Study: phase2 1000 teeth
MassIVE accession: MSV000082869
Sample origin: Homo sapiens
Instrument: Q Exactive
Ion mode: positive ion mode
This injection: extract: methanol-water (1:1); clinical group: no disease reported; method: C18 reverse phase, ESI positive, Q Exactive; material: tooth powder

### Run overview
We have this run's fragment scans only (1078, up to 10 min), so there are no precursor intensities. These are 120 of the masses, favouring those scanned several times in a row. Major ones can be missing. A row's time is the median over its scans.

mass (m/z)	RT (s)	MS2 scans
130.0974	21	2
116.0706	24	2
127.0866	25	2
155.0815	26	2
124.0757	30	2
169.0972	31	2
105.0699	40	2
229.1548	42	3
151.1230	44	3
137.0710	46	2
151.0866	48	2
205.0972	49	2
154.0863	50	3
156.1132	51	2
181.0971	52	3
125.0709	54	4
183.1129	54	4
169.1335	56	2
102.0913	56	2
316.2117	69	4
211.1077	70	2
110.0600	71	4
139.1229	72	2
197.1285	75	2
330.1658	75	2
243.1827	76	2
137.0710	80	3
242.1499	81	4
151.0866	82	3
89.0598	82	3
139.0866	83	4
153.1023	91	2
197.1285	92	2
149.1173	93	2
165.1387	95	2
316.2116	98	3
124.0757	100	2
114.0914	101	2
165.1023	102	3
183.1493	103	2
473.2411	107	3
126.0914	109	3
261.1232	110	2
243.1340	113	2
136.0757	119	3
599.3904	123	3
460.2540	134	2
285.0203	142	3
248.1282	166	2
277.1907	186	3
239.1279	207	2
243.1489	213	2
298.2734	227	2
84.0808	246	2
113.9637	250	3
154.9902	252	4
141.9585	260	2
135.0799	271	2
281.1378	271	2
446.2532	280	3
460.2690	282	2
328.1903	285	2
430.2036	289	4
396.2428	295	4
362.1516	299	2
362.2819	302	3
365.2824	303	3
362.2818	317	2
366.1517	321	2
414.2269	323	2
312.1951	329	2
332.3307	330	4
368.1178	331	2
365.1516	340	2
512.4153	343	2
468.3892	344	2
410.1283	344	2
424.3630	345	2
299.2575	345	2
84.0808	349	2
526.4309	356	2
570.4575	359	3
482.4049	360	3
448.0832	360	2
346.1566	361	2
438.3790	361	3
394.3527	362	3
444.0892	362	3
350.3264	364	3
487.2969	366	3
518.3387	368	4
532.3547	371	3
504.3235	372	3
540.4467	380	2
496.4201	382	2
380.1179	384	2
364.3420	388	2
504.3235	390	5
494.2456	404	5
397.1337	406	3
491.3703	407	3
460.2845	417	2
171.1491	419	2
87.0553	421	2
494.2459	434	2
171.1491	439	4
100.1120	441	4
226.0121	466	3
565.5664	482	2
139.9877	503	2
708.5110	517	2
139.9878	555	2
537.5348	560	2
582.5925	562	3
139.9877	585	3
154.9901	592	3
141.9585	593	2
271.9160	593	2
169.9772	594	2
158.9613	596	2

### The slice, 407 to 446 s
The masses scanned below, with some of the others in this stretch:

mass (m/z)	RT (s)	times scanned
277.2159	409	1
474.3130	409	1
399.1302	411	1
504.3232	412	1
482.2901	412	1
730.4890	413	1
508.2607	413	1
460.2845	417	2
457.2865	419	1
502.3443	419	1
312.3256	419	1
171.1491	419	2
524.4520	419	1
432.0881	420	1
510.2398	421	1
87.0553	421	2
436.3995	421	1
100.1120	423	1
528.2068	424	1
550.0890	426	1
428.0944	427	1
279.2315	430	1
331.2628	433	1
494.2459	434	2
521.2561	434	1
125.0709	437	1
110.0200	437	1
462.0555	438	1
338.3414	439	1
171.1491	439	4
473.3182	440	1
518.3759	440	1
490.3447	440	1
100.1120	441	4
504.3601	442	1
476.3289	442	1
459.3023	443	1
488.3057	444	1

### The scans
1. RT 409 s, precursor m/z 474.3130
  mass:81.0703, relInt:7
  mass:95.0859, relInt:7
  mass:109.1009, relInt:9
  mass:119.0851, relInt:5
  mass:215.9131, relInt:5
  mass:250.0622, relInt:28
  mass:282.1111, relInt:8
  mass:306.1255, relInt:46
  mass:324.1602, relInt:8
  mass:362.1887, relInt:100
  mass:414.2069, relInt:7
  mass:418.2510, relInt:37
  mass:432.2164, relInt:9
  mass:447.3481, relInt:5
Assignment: Assigned product ions: 418.2510 C24H37NO3P+, 362.1887 C20H29NO3P+, 306.1255 C16H21NO3P+, 250.0622 C12H13NO3P+. Tentative composition C28H45NO3P+.
Chance of each structure for C28H44NO3P [M+H]+: CC(C)(C)c1ccc(OP(N)(=O)Oc2ccc(C(C)(C)C)cc2C(C)(C)C)c(C(C)(C)C)c1 (in silico) (0.18) | other (0.82)

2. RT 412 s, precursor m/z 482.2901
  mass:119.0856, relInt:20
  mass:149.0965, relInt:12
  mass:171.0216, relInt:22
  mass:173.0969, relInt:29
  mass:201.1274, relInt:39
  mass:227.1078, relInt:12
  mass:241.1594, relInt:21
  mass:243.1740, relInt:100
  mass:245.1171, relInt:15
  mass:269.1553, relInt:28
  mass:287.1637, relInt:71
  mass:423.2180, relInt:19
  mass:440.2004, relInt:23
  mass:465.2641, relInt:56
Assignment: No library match. No confident formula. Neutral losses: NH3 to 465.2641, C3H9N to 423.2180. By mass alone: 149.0965 C10H13O+, 119.0856 C9H11+.

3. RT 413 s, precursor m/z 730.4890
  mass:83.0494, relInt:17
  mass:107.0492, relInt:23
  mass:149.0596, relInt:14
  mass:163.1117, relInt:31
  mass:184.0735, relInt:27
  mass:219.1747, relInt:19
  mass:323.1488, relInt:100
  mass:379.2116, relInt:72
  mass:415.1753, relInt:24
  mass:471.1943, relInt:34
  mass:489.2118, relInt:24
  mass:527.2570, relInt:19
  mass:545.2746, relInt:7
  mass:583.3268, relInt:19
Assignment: Assigned ions: 379.2116 C21H31O6+, 323.1488 C17H23O6+, 163.1117 C11H15O+. Ion C42H68NO9+, likely [M+NH4]+ of C42H64O9; structure open.
Chance of each structure for C42H64O9 [M+NH4]+: CCC(=O)OCC(CO)(COC(=O)CCc1cc(C(C)(C)C)c(O)c(C(C)(C)C)c1)COC(=O)CCc1cc(C(C)(C)C)c(O)c(C(C)(C)C)c1 (in silico) (0.12) | CC(C)(C)c1cc(CCC(=O)OCC(CO)(COCC2CO2)COC(=O)CCc2cc(C(C)(C)C)c(O)c(C(C)(C)C)c2)cc(C(C)(C)C)c1O (in silico) (0.08) | other (0.80)

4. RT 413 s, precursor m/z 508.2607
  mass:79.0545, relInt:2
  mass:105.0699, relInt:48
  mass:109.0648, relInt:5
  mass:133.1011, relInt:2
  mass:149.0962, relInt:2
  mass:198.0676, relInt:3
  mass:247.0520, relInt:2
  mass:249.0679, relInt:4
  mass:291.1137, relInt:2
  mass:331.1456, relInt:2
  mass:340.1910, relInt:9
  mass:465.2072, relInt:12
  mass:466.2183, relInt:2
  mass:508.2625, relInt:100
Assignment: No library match. Ranked ion formulas (unconfirmed): C30H39NO4P+, score 0.13. By mass alone: 133.1011 C10H13+, 105.0699 C8H9+.

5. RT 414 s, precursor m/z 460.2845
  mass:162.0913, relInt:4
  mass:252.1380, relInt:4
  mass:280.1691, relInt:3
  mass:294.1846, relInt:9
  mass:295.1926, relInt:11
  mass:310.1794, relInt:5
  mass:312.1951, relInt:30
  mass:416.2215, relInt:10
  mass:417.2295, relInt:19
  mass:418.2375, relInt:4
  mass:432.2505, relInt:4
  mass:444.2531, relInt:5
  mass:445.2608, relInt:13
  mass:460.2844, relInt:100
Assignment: Tentative composition C30H38NO3+. A better scan would help confirm this.

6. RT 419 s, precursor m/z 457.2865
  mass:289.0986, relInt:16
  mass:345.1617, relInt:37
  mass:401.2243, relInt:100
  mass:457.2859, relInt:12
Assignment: Peaks explained: 401.2243 C24H34O3P+, 345.1617 C20H26O3P+, 289.0986 C16H18O3P+. Ion C28H42O3P+, likely [M+H]+ of C28H41O3P; structure open.
Chance of each structure for C28H41O3P [M+H]+: CC(C)(C)c1cc(C(C)(C)C)c2op(O)oc3c(C(C)(C)C)cc(C(C)(C)C)cc3c2c1 (0.27) | other (0.73)

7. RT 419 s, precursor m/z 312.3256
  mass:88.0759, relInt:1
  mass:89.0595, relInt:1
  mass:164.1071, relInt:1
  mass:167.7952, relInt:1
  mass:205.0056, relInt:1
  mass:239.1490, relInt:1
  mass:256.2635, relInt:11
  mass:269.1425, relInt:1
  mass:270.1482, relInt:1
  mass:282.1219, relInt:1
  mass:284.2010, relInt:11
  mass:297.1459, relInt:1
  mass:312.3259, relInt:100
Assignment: Fragments: 256.2635 C16H34NO+, 88.0759 C4H10NO+. A weak lead: FA 16:0 amide of isobutylamine, C20H41NO, [M+H]+.

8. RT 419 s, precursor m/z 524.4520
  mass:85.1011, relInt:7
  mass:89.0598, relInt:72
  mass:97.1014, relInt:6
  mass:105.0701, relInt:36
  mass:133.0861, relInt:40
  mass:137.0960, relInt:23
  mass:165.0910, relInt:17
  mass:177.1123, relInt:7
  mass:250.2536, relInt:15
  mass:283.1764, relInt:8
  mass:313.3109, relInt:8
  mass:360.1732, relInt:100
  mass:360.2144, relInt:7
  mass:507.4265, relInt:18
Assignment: Assigned product ions: 507.4265 C28H59O7+, 137.0960 C9H13O+, 105.0701 C8H9+. Tentative composition C28H62NO7+.
Chance of each structure for C28H58O7 [M+NH4]+: CCCCCCCCCCCCCCCCOCCOCCOCCOCCOCCOCCO (0.35) | other (0.65)

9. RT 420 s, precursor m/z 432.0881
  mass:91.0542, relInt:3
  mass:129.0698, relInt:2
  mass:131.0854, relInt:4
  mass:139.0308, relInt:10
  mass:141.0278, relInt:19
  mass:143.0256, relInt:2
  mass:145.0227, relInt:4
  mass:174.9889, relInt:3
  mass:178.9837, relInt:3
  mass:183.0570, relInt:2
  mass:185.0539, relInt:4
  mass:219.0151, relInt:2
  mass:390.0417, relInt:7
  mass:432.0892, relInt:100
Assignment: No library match. No confident formula. Neutral losses: C3H6 to 390.0417. By mass alone: 131.0854 C10H11+, 129.0698 C10H9+, 91.0542 C7H7+. Possible markers: 91.0542 (benzyl or tropylium).

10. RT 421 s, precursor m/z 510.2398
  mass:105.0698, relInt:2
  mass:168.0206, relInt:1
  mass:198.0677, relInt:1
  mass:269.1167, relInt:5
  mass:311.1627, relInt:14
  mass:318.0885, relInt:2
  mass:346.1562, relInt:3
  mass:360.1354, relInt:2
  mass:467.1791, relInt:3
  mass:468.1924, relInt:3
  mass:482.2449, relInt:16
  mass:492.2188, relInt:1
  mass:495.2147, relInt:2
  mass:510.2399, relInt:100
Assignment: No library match. No confident formula. Neutral losses: CO to 482.2449, C3H6 to 468.1924. By mass alone: 105.0698 C8H9+.

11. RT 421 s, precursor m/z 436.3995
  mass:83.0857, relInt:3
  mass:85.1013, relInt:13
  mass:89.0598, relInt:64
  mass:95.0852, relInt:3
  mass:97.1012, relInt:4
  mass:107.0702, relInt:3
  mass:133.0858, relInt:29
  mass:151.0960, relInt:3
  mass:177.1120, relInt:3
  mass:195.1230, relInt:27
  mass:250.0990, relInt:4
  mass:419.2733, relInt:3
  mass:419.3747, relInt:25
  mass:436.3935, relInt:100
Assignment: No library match. No confident formula. Neutral losses: NH3 to 419.3747. By mass alone: 107.0702 C4H11O3+, 97.1012 C7H13+, 89.0598 C4H9O2+, 85.1013 C6H13+. Possible markers: 89.0598 (polyethylene glycol unit).

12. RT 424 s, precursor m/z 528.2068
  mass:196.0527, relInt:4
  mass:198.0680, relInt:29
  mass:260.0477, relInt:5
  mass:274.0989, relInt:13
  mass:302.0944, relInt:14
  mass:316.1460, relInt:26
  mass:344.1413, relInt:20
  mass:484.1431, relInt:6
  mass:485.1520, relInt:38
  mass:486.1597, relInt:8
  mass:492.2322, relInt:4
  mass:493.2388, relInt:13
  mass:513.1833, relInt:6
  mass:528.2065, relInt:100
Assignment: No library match. No confident formula. Neutral losses: C3H6 to 486.1597.

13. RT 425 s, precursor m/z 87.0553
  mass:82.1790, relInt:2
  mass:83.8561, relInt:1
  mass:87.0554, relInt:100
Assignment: Tentative composition C3H7N2O+. A better scan would help confirm this.

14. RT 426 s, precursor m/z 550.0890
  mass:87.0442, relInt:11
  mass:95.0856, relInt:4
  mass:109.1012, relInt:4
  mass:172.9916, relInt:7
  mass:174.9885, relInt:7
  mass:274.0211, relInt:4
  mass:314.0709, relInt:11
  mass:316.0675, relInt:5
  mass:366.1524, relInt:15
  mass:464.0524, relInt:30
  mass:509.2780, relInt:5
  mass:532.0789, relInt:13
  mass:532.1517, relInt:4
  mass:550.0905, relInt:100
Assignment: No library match. No confident formula. Neutral losses: H2O to 532.0789. By mass alone: 109.1012 C8H13+, 95.0856 C7H11+, 87.0442 C4H7O2+.

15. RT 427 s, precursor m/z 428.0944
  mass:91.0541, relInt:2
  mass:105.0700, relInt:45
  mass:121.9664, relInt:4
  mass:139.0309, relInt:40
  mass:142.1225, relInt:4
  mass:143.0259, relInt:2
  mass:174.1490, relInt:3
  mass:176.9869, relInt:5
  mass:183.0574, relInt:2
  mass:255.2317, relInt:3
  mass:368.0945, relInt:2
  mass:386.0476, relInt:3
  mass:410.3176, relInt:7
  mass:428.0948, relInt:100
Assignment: Fragment formulas: 386.0476 C18H19Cl3NO2+, 176.9869 C7H7Cl2O+, 174.1490 C9H20NO2+, 142.1225 C8H16NO+, 139.0309 C8H8Cl+, 105.0700 C8H9+. Tentative composition C21H25Cl3NO2+.

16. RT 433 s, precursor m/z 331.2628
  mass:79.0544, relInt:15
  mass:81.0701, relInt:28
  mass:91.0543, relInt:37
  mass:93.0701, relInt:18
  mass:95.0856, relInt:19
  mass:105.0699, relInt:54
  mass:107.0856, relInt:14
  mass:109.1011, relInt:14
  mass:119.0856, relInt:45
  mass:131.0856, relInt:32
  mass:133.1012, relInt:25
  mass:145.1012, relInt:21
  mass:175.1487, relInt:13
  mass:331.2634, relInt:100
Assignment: Peaks explained: 119.0856 C9H11+, 105.0699 C8H9+, 91.0543 C7H7+. Ion C22H35O2+, likely [M+H]+ of C22H34O2; structure open.

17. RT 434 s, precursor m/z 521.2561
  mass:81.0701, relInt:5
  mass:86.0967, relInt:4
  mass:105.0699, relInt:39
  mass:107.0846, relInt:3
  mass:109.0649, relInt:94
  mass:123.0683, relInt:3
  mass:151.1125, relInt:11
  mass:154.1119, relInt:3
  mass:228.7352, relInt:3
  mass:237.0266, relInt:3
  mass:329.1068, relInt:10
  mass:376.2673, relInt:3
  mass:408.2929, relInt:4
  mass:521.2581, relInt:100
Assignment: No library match. No confident formula. By mass alone: 151.1125 C10H15O+, 109.0649 C7H9O+, 105.0699 C8H9+, 81.0701 C6H9+.

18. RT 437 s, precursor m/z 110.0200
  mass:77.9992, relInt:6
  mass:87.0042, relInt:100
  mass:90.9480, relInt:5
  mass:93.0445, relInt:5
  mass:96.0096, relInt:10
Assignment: Reads as inorganic or metal-containing ion. A better scan would help confirm this.

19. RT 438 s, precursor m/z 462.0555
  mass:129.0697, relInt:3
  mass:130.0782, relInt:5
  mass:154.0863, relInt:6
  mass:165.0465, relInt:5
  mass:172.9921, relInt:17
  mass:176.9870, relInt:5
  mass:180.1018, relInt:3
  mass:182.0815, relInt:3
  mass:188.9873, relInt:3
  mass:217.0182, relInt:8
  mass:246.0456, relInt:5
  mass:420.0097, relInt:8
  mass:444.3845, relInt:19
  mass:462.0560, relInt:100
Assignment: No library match. No confident formula. Neutral losses: C3H6 to 420.0097. By mass alone: 154.0863 C8H12NO2+, 129.0697 C10H9+.

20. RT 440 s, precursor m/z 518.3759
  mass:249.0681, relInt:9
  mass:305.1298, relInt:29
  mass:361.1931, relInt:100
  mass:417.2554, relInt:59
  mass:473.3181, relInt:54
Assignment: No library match. Ranked ion formulas (unconfirmed): C31H53NO3P+, score 0.22. Neutral losses: C2H7N to 473.3181.

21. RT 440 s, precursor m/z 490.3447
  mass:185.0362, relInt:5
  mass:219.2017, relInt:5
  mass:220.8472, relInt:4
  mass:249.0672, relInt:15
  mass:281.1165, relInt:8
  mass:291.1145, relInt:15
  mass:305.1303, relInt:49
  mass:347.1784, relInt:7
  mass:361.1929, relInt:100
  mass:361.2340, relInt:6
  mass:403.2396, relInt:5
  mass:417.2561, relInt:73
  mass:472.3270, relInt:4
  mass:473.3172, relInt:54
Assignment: Assigned product ions: 417.2561 C25H38O3P+, 361.1929 C21H30O3P+. Tentative composition C29H49NO3P+. Likely class: Benzene and substituted derivatives.

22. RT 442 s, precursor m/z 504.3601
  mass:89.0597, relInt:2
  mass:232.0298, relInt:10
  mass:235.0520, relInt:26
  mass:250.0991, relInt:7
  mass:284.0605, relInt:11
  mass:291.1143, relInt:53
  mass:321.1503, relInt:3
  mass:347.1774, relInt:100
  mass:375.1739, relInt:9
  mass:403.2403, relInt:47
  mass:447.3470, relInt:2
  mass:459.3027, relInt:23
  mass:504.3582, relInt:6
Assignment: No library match. Ranked ion formulas (unconfirmed): C30H51NO3P+, score 0.15. Neutral losses: C2H7N to 459.3027.

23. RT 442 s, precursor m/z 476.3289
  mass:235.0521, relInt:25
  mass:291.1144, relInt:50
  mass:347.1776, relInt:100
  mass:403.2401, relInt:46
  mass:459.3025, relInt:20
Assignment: Fragments: 459.3025 C28H44O3P+, 403.2401 C24H36O3P+, 347.1776 C20H28O3P+, 291.1144 C16H20O3P+, 235.0521 C12H12O3P+. Tentatively bis(2,4-ditert-butylphenyl) hydrogen phosphite, CC(C)(C)c1ccc(OP(O)Oc2ccc(C(C)(C)C)cc2C(C)(C)C)c(C(C)(C)C)c1 (C28H43O3P, [M+NH4]+). Likely class: Benzene and substituted derivatives.
Chance of each structure for C28H43O3P [M+NH4]+: bis(2,4-ditert-butylphenyl) hydrogen phosphite, CC(C)(C)c1ccc(OP(O)Oc2ccc(C(C)(C)C)cc2C(C)(C)C)c(C(C)(C)C)c1 (0.57) | other (0.43)

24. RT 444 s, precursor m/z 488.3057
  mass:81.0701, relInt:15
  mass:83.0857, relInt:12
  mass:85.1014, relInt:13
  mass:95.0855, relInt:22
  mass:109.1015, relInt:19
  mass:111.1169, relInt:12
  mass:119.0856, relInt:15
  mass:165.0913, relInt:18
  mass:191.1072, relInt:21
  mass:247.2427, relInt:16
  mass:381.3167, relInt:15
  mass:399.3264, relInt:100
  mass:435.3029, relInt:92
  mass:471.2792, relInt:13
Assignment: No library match. No confident formula. Neutral losses: NH3 to 471.2792. By mass alone: 119.0856 C9H11+, 109.1015 C8H13+, 95.0855 C7H11+, 85.1014 C6H13+, 81.0701 C6H9+.

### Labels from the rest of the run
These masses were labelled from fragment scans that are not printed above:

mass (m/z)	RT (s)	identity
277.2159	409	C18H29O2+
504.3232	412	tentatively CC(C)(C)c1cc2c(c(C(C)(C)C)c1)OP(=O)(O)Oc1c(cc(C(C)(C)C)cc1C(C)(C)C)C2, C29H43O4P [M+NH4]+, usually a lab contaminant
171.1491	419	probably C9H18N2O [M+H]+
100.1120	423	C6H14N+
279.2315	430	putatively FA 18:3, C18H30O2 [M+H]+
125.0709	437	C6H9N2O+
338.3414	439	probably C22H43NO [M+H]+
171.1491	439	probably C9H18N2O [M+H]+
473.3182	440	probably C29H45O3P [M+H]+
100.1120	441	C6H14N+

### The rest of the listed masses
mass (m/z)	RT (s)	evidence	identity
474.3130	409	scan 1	tentatively C28H45NO3P+
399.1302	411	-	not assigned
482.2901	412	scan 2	not assigned
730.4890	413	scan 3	probably C42H64O9 [M+NH4]+
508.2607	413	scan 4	not assigned
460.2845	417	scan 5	tentatively C30H38NO3+
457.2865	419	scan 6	probably C28H41O3P [M+H]+
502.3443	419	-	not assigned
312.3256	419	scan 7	tentatively FA 16:0 amide of isobutylamine, C20H41NO [M+H]+
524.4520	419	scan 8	tentatively C28H62NO7+
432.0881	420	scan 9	not assigned
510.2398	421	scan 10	not assigned
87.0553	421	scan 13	tentatively C3H7N2O+
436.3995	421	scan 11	not assigned
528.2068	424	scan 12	not assigned
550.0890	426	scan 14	not assigned
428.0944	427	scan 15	tentatively C21H25Cl3NO2+
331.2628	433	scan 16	probably C22H34O2 [M+H]+
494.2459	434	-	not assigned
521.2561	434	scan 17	not assigned
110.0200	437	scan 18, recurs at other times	probably an inorganic or metal-containing ion (perhaps background, or a peak's tail)
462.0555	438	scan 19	not assigned
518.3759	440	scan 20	not assigned
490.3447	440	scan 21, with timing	probably [M+NH4]+ of the molecule that gives 473.3182 (C29H45O3P)
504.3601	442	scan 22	not assigned
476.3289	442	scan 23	tentatively bis(2,4-ditert-butylphenyl) hydrogen phosphite, C28H43O3P [M+NH4]+, usually a lab contaminant
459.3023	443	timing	probably [M+H]+ of the molecule that gives 476.3289 (C28H43O3P), usually a lab contaminant
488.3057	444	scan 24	not assigned

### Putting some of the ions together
- At 440 s, 2 masses probably come from one molecule, C29H45O3P: 473.3182 [M+H]+ and 490.3447 [M+NH4]+.
- At 442 s, 2 masses probably come from one molecule, tentatively bis(2,4-ditert-butylphenyl) hydrogen phosphite (C28H43O3P), usually a lab contaminant: 476.3289 [M+NH4]+ and 459.3023 [M+H]+.